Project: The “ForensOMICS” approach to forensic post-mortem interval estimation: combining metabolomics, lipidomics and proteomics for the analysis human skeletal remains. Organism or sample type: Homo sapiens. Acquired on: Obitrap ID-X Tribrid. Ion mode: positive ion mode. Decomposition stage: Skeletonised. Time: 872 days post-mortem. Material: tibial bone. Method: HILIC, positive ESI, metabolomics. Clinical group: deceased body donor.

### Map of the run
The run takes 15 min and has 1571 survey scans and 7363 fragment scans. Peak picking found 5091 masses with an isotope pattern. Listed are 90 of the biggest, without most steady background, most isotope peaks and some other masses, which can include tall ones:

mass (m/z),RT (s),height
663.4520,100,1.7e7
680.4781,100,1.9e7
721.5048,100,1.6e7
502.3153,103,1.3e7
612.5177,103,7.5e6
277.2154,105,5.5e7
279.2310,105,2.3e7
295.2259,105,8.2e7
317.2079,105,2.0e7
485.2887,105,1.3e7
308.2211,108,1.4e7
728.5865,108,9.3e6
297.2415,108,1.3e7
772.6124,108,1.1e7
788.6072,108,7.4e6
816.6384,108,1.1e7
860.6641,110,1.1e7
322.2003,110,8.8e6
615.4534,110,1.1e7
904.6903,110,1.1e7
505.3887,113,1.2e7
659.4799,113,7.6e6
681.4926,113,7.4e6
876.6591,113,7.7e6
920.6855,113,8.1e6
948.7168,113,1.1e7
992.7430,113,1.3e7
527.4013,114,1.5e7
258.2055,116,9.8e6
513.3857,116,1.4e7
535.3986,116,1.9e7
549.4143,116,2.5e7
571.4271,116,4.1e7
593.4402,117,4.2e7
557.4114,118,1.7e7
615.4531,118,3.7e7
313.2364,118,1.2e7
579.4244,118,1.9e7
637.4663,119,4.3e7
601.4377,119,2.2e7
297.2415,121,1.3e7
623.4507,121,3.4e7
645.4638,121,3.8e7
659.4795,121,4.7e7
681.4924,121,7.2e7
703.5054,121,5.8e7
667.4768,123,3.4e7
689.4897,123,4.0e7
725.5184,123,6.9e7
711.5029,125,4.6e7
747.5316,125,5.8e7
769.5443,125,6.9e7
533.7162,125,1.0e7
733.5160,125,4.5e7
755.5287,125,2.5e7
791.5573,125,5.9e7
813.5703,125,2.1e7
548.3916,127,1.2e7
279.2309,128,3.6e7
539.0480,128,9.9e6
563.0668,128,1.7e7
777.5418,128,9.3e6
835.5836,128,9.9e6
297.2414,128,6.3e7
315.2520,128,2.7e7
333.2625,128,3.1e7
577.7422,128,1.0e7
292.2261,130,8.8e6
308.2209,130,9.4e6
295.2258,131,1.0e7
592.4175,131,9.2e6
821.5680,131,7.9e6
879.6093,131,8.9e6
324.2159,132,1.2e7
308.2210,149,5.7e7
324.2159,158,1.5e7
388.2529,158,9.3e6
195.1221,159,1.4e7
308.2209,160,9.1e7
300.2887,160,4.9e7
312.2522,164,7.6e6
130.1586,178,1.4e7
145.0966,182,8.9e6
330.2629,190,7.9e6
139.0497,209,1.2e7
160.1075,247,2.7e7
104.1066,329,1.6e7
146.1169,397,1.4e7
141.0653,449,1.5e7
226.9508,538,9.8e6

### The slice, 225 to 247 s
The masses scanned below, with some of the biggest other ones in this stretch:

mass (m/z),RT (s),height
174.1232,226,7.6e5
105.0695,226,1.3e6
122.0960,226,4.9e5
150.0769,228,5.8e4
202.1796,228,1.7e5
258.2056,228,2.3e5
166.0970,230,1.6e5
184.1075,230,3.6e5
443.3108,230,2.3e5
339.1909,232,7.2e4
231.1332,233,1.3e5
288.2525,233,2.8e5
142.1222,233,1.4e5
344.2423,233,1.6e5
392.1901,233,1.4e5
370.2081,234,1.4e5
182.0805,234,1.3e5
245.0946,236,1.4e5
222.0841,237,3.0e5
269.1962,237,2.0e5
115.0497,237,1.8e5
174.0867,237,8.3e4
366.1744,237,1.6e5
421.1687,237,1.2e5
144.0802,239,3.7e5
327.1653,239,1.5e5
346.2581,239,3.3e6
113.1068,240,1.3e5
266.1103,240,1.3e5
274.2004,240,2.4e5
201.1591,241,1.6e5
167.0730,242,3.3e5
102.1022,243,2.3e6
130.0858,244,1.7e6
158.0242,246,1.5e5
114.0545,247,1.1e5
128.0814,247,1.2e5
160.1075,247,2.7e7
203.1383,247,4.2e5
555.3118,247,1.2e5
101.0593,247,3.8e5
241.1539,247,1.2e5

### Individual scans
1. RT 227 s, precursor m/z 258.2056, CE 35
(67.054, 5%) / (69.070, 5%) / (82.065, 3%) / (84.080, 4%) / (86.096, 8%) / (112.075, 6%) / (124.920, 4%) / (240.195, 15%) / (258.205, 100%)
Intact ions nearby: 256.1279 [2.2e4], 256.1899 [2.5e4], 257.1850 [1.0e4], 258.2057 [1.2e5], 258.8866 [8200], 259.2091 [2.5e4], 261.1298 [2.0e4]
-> The ion is C14H28NO3+.
Possible structures for C14H27NO3 [M+H]+ (probability):
CC1NC(CCCCCCCC(=O)O)CCC1O 0.13
none of these 0.87
Assigned peaks:
258.205 C14H28NO3+ (precursor)
240.195 C14H26NO2+ (loss of H2O)
112.075 C6H10NO+
86.096 C5H12N+
84.080 C5H10N+
82.065 C5H8N+
69.070 C5H9+
67.054 C5H7+

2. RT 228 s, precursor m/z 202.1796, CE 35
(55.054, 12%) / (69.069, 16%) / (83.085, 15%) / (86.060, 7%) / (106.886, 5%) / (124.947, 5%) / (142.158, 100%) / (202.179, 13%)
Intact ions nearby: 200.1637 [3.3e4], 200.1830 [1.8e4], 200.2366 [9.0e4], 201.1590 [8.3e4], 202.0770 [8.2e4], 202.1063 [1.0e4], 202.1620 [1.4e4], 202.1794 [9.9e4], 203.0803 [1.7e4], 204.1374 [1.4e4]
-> Ion C11H24NO2+, likely [M+H]+ of C11H23NO2; structure open.
Assigned peaks:
202.179 C11H24NO2+ (precursor)
142.158 C9H20N+ (loss of C2H4O2)
86.060 C4H8NO+
83.085 C6H11+
69.069 C5H9+
55.054 C4H7+

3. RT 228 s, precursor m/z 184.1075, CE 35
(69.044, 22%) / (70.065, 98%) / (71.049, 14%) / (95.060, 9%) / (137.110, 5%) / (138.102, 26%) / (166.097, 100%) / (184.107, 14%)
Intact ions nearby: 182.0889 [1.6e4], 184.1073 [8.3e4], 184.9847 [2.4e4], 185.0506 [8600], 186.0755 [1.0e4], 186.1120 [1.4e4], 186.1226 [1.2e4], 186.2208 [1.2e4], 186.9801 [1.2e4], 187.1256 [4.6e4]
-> The ion is C8H14N3O2+.
Assigned peaks:
184.107 C8H14N3O2+ (precursor)
166.097 C8H12N3O+ (loss of H2O)
138.102 C7H12N3+ (loss of CH2O2)
95.060 C5H7N2+ (loss of C3H7NO2)
71.049 C4H7O+
70.065 C4H8N+
69.044 C3H5N2+

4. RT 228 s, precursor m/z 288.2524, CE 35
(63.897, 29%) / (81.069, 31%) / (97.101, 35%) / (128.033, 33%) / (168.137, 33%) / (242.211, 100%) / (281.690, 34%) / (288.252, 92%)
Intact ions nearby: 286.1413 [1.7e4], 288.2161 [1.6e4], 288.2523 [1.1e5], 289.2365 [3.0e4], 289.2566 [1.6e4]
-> The ion is C16H34NO3+.
Possible structures for C16H33NO3 [M+H]+ (probability):
2,2-diethoxydodecanamide, CCCCCCCCCCC(OCC)(OCC)C(N)=O 0.12
none of these 0.88
Assigned peaks:
288.252 C16H34NO3+ (precursor)
242.211 C14H28NO2+ (loss of C2H6O)
97.101 C7H13+
81.069 C6H9+

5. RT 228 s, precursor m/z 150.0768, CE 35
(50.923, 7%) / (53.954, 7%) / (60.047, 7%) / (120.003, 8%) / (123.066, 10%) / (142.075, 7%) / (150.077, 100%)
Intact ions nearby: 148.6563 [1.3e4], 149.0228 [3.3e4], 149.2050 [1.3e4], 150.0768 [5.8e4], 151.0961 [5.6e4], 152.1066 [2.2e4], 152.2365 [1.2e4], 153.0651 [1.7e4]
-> Ion C6H8N5+, likely [M+H]+ of C6H7N5; structure open.

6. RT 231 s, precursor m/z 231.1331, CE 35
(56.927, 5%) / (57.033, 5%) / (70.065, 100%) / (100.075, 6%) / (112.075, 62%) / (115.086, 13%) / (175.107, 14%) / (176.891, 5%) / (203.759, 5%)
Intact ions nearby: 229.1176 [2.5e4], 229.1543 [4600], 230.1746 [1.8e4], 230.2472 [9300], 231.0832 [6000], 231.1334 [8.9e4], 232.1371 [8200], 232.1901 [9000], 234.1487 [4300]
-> Ion C10H19N2O4+, likely [M+H]+ of C10H18N2O4; structure open. Class: Carboxylic acids and derivatives.
Possible structures for C10H18N2O4 [M+H]+ (probability):
CCC(=O)NCCCC(NC(C)=O)C(=O)O (in silico) 0.09
CCC(=O)NC(CCCNC(C)=O)C(=O)O (in silico) 0.07
none of these 0.84
Assigned peaks:
175.107 C7H15N2O3+ (loss of C3H4O)
115.086 C5H11N2O+
112.075 C6H10NO+
100.075 C5H10NO+
70.065 C4H8N+
57.033 C3H5O+

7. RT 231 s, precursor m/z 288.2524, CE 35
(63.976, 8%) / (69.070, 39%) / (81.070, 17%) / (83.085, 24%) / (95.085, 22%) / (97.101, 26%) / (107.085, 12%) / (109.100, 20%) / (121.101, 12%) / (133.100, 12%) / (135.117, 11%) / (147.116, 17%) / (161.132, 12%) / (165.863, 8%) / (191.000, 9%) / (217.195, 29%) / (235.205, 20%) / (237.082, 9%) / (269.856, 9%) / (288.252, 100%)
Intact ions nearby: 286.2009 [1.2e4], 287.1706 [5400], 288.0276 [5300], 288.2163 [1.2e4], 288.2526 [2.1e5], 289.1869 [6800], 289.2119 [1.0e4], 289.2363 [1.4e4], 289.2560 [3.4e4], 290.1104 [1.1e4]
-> The ion is C16H34NO3+.
Assigned peaks:
288.252 C16H34NO3+ (precursor)
235.205 C16H27O+ (loss of 2 H2O + NH3)
217.195 C16H25+
147.116 C11H15+
135.117 C10H15+
133.100 C10H13+
121.101 C9H13+
109.100 C8H13+
107.085 C8H11+
97.101 C7H13+
95.085 C7H11+
83.085 C6H11+
81.070 C6H9+
69.070 C5H9+

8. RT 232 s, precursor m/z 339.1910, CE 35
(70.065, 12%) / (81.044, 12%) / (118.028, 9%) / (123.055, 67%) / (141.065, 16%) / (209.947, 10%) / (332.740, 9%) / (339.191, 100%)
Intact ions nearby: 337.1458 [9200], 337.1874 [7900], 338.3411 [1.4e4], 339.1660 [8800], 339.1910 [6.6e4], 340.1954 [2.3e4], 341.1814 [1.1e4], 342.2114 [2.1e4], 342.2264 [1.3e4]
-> Candidate ion formulas, none certain: C17H27N2O5+ 0.21.

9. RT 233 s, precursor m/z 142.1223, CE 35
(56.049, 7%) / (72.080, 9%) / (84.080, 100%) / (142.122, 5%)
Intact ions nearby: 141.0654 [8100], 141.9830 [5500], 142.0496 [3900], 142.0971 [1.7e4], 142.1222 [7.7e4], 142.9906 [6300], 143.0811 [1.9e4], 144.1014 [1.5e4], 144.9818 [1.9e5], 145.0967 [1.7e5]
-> [M+H]+ of C8H15NO; best candidate, uncertain: Pelletierine, CC(=O)CC1CCCCN1.
Possible structures for C8H15NO [M+H]+ (probability):
Pelletierine, CC(=O)CC1CCCCN1 0.69
none of these 0.31
Assigned peaks:
142.122 C8H16NO+ (precursor)
84.080 C5H10N+ (loss of C3H6O)
72.080 C4H10N+ (loss of C4H6O)
56.049 C3H6N+ (loss of C5H10O)

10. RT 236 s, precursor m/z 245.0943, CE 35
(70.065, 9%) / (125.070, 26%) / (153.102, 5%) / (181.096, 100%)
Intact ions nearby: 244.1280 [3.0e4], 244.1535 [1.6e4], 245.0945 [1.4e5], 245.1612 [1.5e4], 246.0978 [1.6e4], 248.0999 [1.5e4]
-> Tentatively Cyclo(L-Pro-OMet), C[S+]([O-])CCC1NC(=O)C2CCCN2C1=O or a related isomer (C10H16N2O3S, [M+H]+). Class: Carboxylic acids and derivatives.
Assigned peaks:
181.096 C9H13N2O2+ (loss of CH4OS)
153.102 C8H13N2O+ (loss of C2H4O2S)
125.070 C6H9N2O+
70.065 C4H8N+

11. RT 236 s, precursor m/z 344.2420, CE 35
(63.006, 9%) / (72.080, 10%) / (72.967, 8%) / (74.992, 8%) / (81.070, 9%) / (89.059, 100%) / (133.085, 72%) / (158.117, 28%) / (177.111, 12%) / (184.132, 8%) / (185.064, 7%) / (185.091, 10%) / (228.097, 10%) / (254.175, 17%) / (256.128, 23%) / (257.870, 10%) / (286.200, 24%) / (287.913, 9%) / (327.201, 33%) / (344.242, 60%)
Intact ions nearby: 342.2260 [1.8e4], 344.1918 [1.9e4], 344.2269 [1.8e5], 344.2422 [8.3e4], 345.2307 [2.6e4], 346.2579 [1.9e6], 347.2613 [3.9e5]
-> Tentative composition C18H34NO5+. This spectrum alone may not be enough to confirm it. The spectrum may be mixed.
Assigned peaks:
344.242 C18H34NO5+ (precursor)
286.200 C15H28NO4+ (loss of C3H6O)
256.128 C13H20O5+•
254.175 C14H24NO3+ (loss of C4H10O2)
184.132 C10H18NO2+
158.117 C8H16NO2+
81.070 C6H9+
72.080 C4H10N+

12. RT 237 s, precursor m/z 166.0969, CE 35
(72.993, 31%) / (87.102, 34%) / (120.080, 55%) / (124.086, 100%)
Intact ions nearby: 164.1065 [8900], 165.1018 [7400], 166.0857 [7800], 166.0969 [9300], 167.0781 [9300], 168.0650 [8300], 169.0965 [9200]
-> Appears at about the same time as scan 3, which has this ion among its fragments, so it may be a piece formed before the scan. Without that clue: Ion C8H12N3O+, likely [M+H]+ of C8H11N3O; structure open.

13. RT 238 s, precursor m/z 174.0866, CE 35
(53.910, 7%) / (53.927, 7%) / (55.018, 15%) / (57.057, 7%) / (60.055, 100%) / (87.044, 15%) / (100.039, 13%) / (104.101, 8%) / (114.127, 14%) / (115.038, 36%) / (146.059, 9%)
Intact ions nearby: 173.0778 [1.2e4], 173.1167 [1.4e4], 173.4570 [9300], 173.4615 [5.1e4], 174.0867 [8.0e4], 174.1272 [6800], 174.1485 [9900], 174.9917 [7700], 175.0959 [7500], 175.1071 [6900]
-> Ion C6H12N3O3+, likely [M+H]+ of C6H11N3O3; structure open.
Assigned peaks:
115.038 C5H7O3+ (loss of CH5N3)
100.039 C4H6NO2+ (loss of C2H6N2O)
87.044 C4H7O2+ (loss of C2H5N3O)
55.018 C3H3O+

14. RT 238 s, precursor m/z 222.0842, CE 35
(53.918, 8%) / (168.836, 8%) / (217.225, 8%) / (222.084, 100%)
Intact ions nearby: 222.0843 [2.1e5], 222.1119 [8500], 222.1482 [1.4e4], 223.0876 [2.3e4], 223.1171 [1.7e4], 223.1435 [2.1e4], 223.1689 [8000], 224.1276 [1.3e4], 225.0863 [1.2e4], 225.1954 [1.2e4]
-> The ion is C8H13N3NaO3+. Another ion of the same compound would help confirm this.

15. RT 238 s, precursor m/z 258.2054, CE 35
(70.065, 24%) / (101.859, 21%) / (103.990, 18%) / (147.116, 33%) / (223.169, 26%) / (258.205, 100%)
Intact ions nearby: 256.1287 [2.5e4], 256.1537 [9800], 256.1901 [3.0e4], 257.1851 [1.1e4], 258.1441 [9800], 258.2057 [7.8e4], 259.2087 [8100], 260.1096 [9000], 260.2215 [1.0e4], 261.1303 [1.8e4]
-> Tentative composition C14H28NO3+.
Assigned peaks:
258.205 C14H28NO3+ (precursor)
223.169 C14H23O2+ (loss of H2O + NH3)
147.116 C11H15+
70.065 C4H8N+

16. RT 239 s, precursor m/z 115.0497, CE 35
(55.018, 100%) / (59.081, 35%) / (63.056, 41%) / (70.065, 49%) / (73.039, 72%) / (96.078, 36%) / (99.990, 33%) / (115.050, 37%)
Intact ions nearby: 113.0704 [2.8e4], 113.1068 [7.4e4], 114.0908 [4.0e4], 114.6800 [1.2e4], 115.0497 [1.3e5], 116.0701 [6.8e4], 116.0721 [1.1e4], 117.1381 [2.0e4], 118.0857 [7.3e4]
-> Ion C4H7N2O2+, likely [M+H]+ of C4H6N2O2; structure open.

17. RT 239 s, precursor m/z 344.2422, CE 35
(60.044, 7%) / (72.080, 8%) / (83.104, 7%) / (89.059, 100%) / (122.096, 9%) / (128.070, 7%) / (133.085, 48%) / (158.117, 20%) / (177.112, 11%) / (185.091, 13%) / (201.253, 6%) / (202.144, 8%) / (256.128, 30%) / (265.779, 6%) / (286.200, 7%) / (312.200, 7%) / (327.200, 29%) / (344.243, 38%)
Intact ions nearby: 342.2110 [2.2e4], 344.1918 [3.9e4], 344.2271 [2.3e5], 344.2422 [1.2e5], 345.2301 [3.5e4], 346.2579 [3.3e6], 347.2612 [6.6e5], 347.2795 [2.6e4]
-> Tentative composition C18H34NO5+. This spectrum alone may not be enough to confirm it. The spectrum may be mixed.
Assigned peaks:
344.243 C18H34NO5+ (precursor)
286.200 C15H28NO4+ (loss of C3H6O)
158.117 C8H16NO2+
128.070 C6H10NO2+
122.096 C8H12N+
72.080 C4H10N+
60.044 C2H6NO+

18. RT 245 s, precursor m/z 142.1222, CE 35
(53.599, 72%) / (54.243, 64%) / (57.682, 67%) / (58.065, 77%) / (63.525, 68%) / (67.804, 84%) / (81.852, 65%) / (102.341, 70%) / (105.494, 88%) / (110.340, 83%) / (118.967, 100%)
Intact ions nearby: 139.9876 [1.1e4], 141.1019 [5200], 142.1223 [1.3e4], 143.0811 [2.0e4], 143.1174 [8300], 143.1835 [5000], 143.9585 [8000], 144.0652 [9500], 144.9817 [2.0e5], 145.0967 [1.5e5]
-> Tentative composition C8H16NO+. A better scan would help confirm this. Much of the strong signal is not assigned to this ion.

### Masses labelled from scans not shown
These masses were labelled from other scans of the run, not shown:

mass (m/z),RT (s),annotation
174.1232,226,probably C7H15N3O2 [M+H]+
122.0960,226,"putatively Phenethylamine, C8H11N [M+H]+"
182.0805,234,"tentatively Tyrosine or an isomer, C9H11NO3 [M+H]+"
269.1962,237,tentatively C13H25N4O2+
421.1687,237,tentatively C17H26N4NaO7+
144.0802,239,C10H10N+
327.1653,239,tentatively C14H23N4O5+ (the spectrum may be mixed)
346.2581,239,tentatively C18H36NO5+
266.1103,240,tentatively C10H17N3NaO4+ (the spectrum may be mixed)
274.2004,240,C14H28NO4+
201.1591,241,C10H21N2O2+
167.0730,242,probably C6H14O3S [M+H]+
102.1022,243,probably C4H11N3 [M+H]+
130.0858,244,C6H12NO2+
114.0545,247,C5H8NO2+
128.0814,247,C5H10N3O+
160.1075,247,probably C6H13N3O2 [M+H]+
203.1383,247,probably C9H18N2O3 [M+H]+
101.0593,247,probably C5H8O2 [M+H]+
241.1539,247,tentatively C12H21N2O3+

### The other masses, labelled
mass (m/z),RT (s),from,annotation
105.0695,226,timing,probably [M+H-NH3]+ of the molecule that gives 122.0960 (putatively Phenethylamine)
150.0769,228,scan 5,probably C6H7N5 [M+H]+
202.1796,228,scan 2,probably C11H23NO2 [M+H]+
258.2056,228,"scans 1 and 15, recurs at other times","C14H28NO3+ (perhaps background, or a peak's tail)"
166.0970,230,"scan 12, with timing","C8H12N3O+, probably an in-source fragment of the molecule that gives 184.1075 (C8H14N3O2+)"
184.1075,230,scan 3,C8H14N3O2+
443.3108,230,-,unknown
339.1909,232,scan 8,unknown
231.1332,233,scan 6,probably C10H18N2O4 [M+H]+
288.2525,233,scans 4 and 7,C16H34NO3+
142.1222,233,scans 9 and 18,"tentatively Pelletierine, C8H15NO [M+H]+"
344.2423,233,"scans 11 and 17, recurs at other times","tentatively C18H34NO5+ (the spectrum may be mixed) (perhaps background, or a peak's tail)"
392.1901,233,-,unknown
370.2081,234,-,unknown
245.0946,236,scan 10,"tentatively Cyclo(L-Pro-OMet) or an isomer, C10H16N2O3S [M+H]+"
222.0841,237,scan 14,probably C8H13N3NaO3+
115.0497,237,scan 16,probably C4H6N2O2 [M+H]+
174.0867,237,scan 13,probably C6H11N3O3 [M+H]+
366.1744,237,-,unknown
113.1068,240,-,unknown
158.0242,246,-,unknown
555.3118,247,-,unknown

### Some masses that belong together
- At 226 s, 2 masses probably come from one molecule, putatively Phenethylamine (C8H11N): 122.0960 [M+H]+ and 105.0695 [M+H-NH3]+.